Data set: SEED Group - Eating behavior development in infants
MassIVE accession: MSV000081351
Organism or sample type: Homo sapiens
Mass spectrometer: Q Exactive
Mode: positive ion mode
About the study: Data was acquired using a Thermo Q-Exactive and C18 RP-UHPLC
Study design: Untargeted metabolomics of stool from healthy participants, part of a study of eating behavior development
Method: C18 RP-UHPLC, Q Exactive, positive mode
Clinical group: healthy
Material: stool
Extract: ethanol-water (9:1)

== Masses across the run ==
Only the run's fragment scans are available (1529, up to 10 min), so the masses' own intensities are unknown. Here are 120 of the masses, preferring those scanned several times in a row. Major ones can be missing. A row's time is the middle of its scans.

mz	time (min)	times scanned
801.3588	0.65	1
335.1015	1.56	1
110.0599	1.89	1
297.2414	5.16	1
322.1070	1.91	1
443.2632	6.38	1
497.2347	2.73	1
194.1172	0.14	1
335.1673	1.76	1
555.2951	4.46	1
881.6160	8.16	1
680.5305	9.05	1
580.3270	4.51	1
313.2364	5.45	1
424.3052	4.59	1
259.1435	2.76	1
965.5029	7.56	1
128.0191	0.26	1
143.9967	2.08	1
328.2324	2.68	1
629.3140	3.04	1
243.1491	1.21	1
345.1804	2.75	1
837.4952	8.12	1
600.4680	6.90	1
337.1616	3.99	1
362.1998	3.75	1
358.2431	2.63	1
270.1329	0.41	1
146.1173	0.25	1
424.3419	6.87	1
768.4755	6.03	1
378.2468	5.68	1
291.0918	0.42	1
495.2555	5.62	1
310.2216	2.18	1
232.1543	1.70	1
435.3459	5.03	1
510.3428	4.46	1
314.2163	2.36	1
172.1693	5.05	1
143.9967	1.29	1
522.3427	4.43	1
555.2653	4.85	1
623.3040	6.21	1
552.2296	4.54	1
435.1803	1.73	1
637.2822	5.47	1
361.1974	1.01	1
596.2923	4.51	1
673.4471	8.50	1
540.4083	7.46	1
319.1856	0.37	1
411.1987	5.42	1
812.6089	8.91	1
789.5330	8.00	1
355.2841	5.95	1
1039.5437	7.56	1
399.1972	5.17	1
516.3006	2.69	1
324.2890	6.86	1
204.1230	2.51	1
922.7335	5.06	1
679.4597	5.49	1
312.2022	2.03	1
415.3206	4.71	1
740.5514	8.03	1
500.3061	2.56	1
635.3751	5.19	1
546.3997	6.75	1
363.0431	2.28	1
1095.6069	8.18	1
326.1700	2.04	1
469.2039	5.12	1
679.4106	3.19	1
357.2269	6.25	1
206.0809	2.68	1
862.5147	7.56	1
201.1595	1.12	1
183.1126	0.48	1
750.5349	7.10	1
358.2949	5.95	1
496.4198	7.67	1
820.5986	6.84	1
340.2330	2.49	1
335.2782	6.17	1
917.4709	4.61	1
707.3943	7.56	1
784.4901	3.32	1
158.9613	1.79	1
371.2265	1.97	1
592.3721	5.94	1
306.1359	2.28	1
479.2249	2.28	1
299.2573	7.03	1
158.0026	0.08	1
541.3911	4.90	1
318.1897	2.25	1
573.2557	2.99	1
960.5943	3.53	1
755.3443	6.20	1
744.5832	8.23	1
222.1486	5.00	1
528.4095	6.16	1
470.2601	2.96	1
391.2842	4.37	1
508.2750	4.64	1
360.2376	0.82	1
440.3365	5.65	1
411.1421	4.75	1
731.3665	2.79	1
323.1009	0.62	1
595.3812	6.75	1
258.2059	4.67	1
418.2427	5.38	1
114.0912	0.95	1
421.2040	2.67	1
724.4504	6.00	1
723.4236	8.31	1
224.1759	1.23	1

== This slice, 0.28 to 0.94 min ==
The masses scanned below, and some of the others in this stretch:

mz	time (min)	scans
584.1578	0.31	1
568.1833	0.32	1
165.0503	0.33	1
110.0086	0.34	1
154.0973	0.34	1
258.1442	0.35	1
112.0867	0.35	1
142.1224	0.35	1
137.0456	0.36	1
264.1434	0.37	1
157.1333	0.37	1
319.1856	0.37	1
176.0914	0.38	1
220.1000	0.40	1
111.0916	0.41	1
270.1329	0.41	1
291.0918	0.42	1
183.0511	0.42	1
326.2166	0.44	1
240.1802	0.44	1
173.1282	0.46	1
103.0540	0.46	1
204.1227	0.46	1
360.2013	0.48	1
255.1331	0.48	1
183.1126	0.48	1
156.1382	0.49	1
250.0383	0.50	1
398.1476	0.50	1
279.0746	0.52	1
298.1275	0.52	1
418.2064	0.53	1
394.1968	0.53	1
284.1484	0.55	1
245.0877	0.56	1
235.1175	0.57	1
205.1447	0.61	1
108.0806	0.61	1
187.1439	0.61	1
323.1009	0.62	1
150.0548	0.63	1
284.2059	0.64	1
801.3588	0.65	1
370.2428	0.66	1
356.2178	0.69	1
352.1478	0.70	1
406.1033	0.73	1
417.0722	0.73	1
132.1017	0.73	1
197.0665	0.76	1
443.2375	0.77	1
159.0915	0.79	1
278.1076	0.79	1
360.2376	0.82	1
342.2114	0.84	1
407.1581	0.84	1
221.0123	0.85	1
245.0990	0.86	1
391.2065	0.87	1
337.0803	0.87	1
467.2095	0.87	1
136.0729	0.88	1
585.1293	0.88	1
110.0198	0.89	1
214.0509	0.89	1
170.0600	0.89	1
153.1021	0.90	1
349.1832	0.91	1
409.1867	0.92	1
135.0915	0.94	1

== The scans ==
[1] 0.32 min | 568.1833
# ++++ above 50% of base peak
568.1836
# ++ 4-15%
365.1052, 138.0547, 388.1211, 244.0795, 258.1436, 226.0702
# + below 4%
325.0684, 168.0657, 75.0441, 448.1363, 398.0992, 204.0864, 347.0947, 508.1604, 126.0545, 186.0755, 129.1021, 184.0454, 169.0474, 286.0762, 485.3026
Likely formula C20H35NO16 ([M+Na]+, ion C20H35NNaO16+). (p = 0.94). Likely class: Organooxygen compounds.
Peak formulas, by exact mass:
- 568.1836 = C20H35NNaO16+ precursor
- 388.1211 = C14H23NNaO10+ loss of C6H12O6
- 365.1052 = C12H22NaO11+
- 347.0947 = C12H20NaO10+
- 286.0762 = C8H16NO10+
- 244.0795 = C8H15NNaO6+
- 226.0702 = C10H12NO5+
- 204.0864 = C8H14NO5+
- 186.0755 = C8H12NO4+
- 184.0454 = C4H10NO7+
- 169.0474 = C6H10NaO4+
- 168.0657 = C8H10NO3+
- 138.0547 = C7H8NO2+
- 126.0545 = C6H8NO2+
- 75.0441 = C3H7O2+

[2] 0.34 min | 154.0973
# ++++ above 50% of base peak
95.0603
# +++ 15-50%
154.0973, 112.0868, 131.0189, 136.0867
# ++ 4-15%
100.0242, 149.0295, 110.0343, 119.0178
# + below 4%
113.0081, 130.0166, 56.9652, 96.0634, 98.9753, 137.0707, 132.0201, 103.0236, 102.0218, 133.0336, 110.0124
Putatively N-Acetylhistamine (C7H11N3O, [M+H]+): c1[nH]cnc1CCNC(C)=O. Compound class: Carboxylic acids and derivatives.
Peak formulas, by exact mass:
- 154.0973 = C7H12N3O+ precursor
- 137.0707 = C7H9N2O+ loss of NH3
- 136.0867 = C7H10N3+ loss of H2O
- 112.0868 = C5H10N3+ loss of C2H2O
- 95.0603 = C5H7N2+ (piece *CCc1c[nH]cn1)

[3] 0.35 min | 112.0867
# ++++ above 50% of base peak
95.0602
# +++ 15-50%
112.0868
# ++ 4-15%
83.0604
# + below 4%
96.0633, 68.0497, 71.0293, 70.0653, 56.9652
Ion formula C5H10N3+; adduct and structure open. (p = 1.00). Likely class: Organonitrogen compounds.
Peak formulas, by exact mass:
- 112.0868 = C5H10N3+ precursor
- 95.0602 = C5H7N2+ loss of NH3
- 83.0604 = C4H7N2+ loss of CH3N

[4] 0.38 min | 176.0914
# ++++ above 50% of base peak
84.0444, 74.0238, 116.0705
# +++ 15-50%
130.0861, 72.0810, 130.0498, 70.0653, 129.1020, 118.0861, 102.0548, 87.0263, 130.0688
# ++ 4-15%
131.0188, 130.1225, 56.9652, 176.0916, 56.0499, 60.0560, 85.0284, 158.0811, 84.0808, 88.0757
Likely formula C7H13NO4 ([M+H]+, ion C7H14NO4+). (p = 0.97). Likely class: Carboxylic acids and derivatives.
Peak formulas, by exact mass:
- 176.0916 = C7H14NO4+ precursor
- 158.0811 = C7H12NO3+ loss of H2O
- 130.0861 = C6H12NO2+ loss of CH2O2
- 130.0498 = C5H8NO3+ loss of C2H6O
- 118.0861 = C5H12NO2+ loss of C2H2O2
- 116.0705 = C5H10NO2+ loss of C2H4O2
- 102.0548 = C4H8NO2+ loss of C3H6O2
- 88.0757 = C4H10NO+ loss of C3H4O3
- 85.0284 = C4H5O2+ loss of C3H9NO2
- 84.0808 = C5H10N+ loss of C2H4O4
- 84.0444 = C4H6NO+ loss of C3H8O3
- 74.0238 = C2H4NO2+ loss of C5H10O2
- 72.0810 = C4H10N+ loss of C3H4O4
- 70.0653 = C4H8N+ loss of C3H6O4
- 56.0499 = C3H6N+ loss of C4H8O4

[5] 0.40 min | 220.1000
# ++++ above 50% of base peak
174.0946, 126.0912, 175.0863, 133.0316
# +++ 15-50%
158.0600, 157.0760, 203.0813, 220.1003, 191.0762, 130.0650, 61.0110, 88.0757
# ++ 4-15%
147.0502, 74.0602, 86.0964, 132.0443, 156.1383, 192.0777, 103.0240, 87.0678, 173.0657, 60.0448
Likely formula C9H17NO3S ([M+H]+, ion C9H18NO3S+). (p = 0.98). Likely class: Carboxylic acids and derivatives.
Peak formulas, by exact mass:
- 220.1003 = C9H18NO3S+ precursor
- 174.0946 = C8H16NOS+ loss of CH2O2
- 156.1383 = C9H18NO+ loss of O2S
- 133.0316 = C5H9O2S+ loss of C4H9NO
- 130.0650 = C9H8N+
- 126.0912 = C7H12NO+ loss of C2H6O2S
- 88.0757 = C4H10NO+ loss of C5H8O2S
- 86.0964 = C5H12N+ loss of C4H6O3S
- 74.0602 = C3H8NO+ loss of C6H10O2S
- 61.0110 = C2H5S+ loss of C7H13NO3
- 60.0448 = C2H6NO+ loss of C7H12O2S
Ranked candidates for C9H17NO3S [M+H]+:
- CSCCC(NC(C)C(C)=O)C(=O)O (in silico) (0.10)
- 2-(2-methylpropanoylamino)-4-methylsulfanylbutanoic acid, CSCCC(NC(=O)C(C)C)C(=O)O (in silico) (0.03)
- something else (0.87)

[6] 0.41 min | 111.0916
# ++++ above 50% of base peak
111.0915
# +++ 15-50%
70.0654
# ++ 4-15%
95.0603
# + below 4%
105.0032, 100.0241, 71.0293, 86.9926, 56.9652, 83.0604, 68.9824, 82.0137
Ion formula C6H11N2+; adduct and structure open. (p = 0.99).
Peak formulas, by exact mass:
- 111.0915 = C6H11N2+ precursor
- 95.0603 = C5H7N2+ loss of CH4
- 83.0604 = C4H7N2+ loss of C2H4
- 70.0654 = C4H8N+ loss of C2H3N

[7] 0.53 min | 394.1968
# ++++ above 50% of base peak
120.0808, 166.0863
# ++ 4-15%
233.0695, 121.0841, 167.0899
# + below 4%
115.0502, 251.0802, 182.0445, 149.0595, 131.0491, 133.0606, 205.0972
Likely formula C19H27N3O6 ([M+H]+, ion C19H28N3O6+). (p = 0.97).
Peak formulas, by exact mass:
- 166.0863 = C9H12NO2+
- 120.0808 = C8H10N+

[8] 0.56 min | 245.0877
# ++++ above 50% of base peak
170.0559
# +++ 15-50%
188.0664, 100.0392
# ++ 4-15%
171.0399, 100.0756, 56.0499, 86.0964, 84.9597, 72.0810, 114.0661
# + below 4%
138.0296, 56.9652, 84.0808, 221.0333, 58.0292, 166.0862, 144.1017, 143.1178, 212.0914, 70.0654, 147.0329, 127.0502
Likely formula C8H12N4O5 ([M+H]+, ion C8H13N4O5+). (p = 0.91). Likely class: Carboxylic acids and derivatives.
Peak formulas, by exact mass:
- 188.0664 = C6H10N3O4+ loss of C2H3NO
- 171.0399 = C6H7N2O4+ loss of C2H6N2O
- 170.0559 = C6H8N3O3+ loss of C2H5NO2
- 114.0661 = C4H8N3O+ loss of C4H5NO4
- 100.0756 = C5H10NO+ loss of C3H3N3O4
- 100.0392 = C4H6NO2+ loss of C4H7N3O3
- 86.0964 = C5H12N+ loss of C3HN3O5
- 72.0810 = C4H10N+ loss of C4H3N3O5
- 56.0499 = C3H6N+ loss of C5H7N3O5

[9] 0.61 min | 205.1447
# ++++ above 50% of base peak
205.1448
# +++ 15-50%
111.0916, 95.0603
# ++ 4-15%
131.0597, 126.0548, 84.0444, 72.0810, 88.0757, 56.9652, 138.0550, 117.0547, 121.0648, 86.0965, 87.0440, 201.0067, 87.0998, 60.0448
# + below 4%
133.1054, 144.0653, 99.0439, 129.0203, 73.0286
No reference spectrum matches. No formula scored well. Small ions: 131.0597 C8H7N2+, 117.0547 C5H9O3+, 111.0916 C6H11N2+, 95.0603 C5H7N2+, 87.0440 C4H7O2+, 86.0965 C5H12N+, 73.0286 C3H5O2+, 72.0810 C4H10N+.

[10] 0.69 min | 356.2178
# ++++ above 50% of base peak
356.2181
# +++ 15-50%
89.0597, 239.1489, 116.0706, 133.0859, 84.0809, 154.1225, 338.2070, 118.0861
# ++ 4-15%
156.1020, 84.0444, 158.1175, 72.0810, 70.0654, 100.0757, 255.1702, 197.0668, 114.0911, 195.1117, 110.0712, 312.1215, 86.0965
Best ion formula, uncertain: C17H30N3O5+. (p = 0.53).
Peak formulas, by exact mass:
- 356.2181 = C17H30N3O5+ precursor
- 338.2070 = C17H28N3O4+ loss of H2O
- 255.1702 = C13H23N2O3+ loss of C4H7NO2
- 195.1117 = C10H15N2O2+ loss of C7H15NO3
- 158.1175 = C8H16NO2+ loss of C9H14N2O3
- 156.1020 = C8H14NO2+
- 154.1225 = C9H16NO+
- 118.0861 = C5H12NO2+
- 116.0706 = C5H10NO2+
- 114.0911 = C6H12NO+
- 110.0712 = C5H8N3+
- 100.0757 = C5H10NO+
- 86.0965 = C5H12N+
- 84.0809 = C5H10N+
- 84.0444 = C4H6NO+
- 72.0810 = C4H10N+
- 70.0654 = C4H8N+

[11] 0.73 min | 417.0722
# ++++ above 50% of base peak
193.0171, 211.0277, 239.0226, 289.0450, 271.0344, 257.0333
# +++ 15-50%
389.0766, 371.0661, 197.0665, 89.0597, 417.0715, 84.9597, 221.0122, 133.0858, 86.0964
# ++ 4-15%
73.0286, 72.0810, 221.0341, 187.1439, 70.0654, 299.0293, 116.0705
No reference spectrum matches. Ranked ion formulas (unconfirmed): C17H18N2NaO7S+ 0.22. Precursor loses CO to 389.0766, CH2O2 to 371.0661. Small ions: 116.0705 C5H10NO2+, 89.0597 C4H9O2+, 86.0964 C5H12N+, 73.0286 C3H5O2+, 72.0810 C4H10N+, 70.0654 C4H8N+.

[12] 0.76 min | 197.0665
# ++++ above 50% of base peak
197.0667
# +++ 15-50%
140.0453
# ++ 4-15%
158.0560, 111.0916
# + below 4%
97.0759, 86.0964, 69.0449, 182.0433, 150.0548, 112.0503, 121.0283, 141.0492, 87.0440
Ion formula C7H9N4O3+; adduct and structure open. (p = 1.00). Likely class: Imidazopyrimidines.
Peak formulas, by exact mass:
- 197.0667 = C7H9N4O3+ precursor
- 158.0560 = C5H8N3O3+ loss of C2HN
- 140.0453 = C5H6N3O2+ loss of C2H3NO
- 97.0759 = C5H9N2+ loss of C2N2O3

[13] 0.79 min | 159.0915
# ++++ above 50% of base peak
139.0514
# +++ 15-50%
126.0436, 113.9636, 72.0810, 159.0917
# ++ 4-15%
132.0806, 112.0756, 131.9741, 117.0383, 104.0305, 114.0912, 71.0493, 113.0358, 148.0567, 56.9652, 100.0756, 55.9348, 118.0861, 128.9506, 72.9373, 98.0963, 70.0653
Best ion formula, uncertain: C10H11N2+. A better scan would help confirm this. Some main peaks are unassigned, so the spectrum may be mixed.

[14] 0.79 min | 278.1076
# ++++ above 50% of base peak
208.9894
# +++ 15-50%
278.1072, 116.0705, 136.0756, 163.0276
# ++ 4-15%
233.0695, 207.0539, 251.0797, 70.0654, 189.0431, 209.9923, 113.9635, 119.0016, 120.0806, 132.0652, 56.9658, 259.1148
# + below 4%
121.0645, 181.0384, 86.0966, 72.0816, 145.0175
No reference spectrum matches. No formula scored well. Small ions: 70.0654 C4H8N+.

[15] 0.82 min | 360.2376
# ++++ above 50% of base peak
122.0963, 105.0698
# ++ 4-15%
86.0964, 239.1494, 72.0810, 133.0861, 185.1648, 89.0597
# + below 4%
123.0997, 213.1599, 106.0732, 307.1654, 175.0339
Best ion formula, uncertain: C18H34NO6+. (p = 0.78).
Peak formulas, by exact mass:
- 239.1494 = C10H23O6+ loss of C8H11N
- 105.0698 = C8H9+
- 89.0597 = C4H9O2+

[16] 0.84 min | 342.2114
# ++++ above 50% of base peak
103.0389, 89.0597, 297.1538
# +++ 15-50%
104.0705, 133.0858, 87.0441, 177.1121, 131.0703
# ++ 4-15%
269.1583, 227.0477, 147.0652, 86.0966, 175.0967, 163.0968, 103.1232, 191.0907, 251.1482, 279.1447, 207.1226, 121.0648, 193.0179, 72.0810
Ion formula C14H32NO8+; adduct and structure open. A better scan would help confirm this. (p = 0.92).
Peak formulas, by exact mass:
- 297.1538 = C12H25O8+ loss of C2H7N
- 279.1447 = C12H23O7+
- 269.1583 = C11H25O7+ loss of C3H7NO
- 251.1482 = C11H23O6+ loss of C3H9NO2
- 207.1226 = C9H19O5+ loss of C5H13NO3
- 177.1121 = C8H17O4+ loss of C6H15NO4
- 175.0967 = C8H15O4+
- 163.0968 = C7H15O4+ loss of C7H17NO4
- 147.0652 = C6H11O4+
- 131.0703 = C6H11O3+
- 121.0648 = C8H9O+
- 103.0389 = C4H7O3+
- 89.0597 = C4H9O2+
- 87.0441 = C4H7O2+

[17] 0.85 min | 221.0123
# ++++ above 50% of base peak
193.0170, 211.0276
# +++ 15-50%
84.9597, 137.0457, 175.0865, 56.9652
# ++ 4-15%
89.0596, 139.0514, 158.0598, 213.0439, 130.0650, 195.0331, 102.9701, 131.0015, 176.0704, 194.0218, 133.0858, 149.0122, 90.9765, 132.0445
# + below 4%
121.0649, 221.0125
Probably not a sample metabolite as such: calcium adduct ion, CaC9H9O4+. (p = 0.68)

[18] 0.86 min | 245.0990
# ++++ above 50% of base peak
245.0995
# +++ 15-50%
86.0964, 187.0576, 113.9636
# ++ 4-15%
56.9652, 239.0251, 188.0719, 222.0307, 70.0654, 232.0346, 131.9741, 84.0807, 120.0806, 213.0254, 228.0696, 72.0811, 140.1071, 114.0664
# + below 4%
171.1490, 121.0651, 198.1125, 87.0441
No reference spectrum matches. No formula scored well. Small ions: 121.0651 C8H9O+, 120.0806 C8H10N+, 87.0441 C4H7O2+, 86.0964 C5H12N+, 84.0807 C5H10N+.

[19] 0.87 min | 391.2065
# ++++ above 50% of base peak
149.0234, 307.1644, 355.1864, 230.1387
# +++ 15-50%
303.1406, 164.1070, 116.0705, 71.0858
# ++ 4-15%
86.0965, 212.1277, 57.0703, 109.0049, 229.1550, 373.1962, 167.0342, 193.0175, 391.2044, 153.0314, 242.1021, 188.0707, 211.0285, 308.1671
Likely formula C17H30N2O8 ([M+H]+, ion C17H31N2O8+). (p = 0.91). Likely class: Carboxylic acids and derivatives. A better scan would help confirm this.
Peak formulas, by exact mass:
- 391.2044 = C17H31N2O8+ precursor
- 373.1962 = C17H29N2O7+ loss of H2O
- 355.1864 = C17H27N2O6+ loss of 2 H2O
- 307.1644 = C16H23N2O4+
- 242.1021 = C11H16NO5+ loss of C6H15NO3
- 230.1387 = C11H20NO4+ loss of C6H11NO4
- 229.1550 = C11H21N2O3+ loss of C6H10O5
- 212.1277 = C11H18NO3+ loss of C6H13NO5
- 188.0707 = C11H10NO2+
- 167.0342 = C8H7O4+
- 164.1070 = C10H14NO+
- 149.0234 = C8H5O3+
- 116.0705 = C5H10NO2+
- 86.0965 = C5H12N+
- 71.0858 = C5H11+
- 57.0703 = C4H9+
Ranked candidates for C17H30N2O8 [M+H]+:
- CC(C)CC(NCC(=O)C(O)C(O)C(O)CO)C(=O)N1CCCC1C(=O)O (in silico) (0.13)
- something else (0.87)

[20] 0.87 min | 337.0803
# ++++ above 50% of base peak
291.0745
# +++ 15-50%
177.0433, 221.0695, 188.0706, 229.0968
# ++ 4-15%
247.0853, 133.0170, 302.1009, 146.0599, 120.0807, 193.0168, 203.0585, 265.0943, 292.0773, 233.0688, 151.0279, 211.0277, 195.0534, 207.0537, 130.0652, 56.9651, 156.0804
Reads as metal adduct ion. (p = 0.57)

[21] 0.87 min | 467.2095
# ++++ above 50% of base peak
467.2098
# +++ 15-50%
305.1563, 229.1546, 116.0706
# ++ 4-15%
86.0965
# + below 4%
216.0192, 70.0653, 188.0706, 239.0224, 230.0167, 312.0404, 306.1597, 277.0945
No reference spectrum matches. No formula scored well. Precursor loses C6H10O5 to 305.1563. Small ions: 116.0706 C5H10NO2+, 86.0965 C5H12N+, 70.0653 C4H8N+.

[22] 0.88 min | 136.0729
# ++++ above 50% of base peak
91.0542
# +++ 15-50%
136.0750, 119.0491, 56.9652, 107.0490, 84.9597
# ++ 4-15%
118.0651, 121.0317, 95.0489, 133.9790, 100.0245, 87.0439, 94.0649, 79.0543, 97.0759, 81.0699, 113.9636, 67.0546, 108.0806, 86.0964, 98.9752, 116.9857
Ion formula C6H11NNaO+; adduct and structure open. This ion alone may not settle the call.

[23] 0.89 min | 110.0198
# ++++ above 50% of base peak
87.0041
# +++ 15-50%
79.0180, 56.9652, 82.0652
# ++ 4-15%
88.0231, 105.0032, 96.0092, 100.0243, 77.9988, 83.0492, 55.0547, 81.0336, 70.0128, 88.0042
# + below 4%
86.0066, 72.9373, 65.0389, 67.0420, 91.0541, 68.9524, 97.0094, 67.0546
Reads as inorganic or metal-containing ion. A better scan would help confirm this. (p = 0.89)

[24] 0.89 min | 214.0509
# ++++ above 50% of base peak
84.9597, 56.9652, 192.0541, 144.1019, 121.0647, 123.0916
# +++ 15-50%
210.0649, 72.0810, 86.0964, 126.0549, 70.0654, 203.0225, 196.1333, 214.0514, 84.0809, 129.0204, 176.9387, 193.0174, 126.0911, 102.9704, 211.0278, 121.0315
Ion formula C7H13NNaO3S+; adduct and structure open. This ion alone may not settle the call.

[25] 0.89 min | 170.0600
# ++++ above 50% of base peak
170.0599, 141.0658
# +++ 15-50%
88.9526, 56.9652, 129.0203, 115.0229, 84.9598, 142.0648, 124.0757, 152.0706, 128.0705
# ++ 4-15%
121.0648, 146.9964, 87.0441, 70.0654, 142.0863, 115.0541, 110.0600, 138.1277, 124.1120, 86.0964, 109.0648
Best ion formula, uncertain: C11H8NO+. A better scan would help confirm this. Some main peaks are unassigned, so the spectrum may be mixed.

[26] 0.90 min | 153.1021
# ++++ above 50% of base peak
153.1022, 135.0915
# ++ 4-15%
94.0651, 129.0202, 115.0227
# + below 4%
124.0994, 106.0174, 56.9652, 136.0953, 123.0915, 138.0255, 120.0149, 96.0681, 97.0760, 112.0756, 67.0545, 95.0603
Likely formula C8H12N2O ([M+H]+, ion C8H13N2O+). (p = 0.87).
Peak formulas, by exact mass:
- 153.1022 = C8H13N2O+ precursor
- 135.0915 = C8H11N2+ loss of H2O
- 123.0915 = C7H11N2+ loss of CH2O
- 94.0651 = C6H8N+ loss of C2H5NO

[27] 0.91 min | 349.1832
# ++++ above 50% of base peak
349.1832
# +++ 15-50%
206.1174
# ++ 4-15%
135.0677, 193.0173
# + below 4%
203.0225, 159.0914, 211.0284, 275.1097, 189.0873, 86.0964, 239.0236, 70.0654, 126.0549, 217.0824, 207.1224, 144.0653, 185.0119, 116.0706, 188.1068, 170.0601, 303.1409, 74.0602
Ion formula C14H30NaO8+; adduct and structure open. This ion alone may not settle the call.

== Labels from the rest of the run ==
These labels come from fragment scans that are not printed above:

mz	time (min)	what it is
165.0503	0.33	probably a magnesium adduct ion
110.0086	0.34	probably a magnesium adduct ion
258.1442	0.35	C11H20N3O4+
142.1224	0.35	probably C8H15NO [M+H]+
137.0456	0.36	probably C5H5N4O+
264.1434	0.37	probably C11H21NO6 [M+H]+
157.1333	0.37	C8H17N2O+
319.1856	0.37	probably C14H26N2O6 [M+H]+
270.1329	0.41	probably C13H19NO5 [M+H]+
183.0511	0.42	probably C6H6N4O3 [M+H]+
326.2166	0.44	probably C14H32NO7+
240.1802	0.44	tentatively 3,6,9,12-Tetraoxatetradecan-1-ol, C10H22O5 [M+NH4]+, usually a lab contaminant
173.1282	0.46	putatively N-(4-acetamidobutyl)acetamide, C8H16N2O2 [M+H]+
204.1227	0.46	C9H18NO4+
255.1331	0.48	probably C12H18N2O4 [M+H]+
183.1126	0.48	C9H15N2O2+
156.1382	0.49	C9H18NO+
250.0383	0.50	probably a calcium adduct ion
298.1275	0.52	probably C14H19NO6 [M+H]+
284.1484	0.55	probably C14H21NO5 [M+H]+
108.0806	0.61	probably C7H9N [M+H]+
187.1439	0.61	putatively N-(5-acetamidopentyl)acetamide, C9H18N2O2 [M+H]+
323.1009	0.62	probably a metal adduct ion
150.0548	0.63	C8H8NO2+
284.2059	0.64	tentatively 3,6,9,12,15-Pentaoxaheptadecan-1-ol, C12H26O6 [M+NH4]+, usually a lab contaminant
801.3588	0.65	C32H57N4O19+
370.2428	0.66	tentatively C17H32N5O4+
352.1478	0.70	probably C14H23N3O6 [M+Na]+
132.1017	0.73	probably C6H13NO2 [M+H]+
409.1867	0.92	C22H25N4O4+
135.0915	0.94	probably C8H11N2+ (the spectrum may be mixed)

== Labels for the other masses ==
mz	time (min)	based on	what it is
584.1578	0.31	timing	probably [M+K]+ of the molecule that gives 568.1833 (C20H35NO16)
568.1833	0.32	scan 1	probably C20H35NO16 [M+Na]+
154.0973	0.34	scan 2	putatively N-Acetylhistamine, C7H11N3O [M+H]+
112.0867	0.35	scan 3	C5H10N3+
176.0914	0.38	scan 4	probably C7H13NO4 [M+H]+
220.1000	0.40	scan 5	probably C9H17NO3S [M+H]+
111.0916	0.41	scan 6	C6H11N2+
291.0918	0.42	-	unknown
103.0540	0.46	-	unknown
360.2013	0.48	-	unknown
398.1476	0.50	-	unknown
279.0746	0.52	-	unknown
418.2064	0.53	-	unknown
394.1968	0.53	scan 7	probably C19H27N3O6 [M+H]+
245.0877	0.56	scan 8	probably C8H12N4O5 [M+H]+
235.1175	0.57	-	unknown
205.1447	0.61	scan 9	unknown
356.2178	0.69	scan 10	tentatively C17H30N3O5+
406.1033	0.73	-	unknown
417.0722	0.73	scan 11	unknown
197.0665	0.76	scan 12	C7H9N4O3+
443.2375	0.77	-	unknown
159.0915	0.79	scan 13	tentatively C10H11N2+ (the spectrum may be mixed)
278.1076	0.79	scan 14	unknown
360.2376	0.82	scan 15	tentatively C18H34NO6+
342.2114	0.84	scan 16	probably C14H32NO8+
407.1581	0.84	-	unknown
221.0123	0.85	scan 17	probably a calcium adduct ion
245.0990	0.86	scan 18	unknown
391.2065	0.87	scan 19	probably C17H30N2O8 [M+H]+
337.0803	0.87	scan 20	probably a metal adduct ion
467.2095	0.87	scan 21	unknown
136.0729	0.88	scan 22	probably C6H11NNaO+
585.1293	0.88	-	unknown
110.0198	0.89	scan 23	probably an inorganic or metal-containing ion
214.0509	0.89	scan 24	probably C7H13NNaO3S+
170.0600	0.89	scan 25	tentatively C11H8NO+ (the spectrum may be mixed)
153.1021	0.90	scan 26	probably C8H12N2O [M+H]+
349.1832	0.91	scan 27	probably C14H30NaO8+

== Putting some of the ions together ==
- At 0.32 min, 2 masses probably come from one molecule, C20H35NO16: 568.1833 [M+Na]+ and 584.1578 [M+K]+.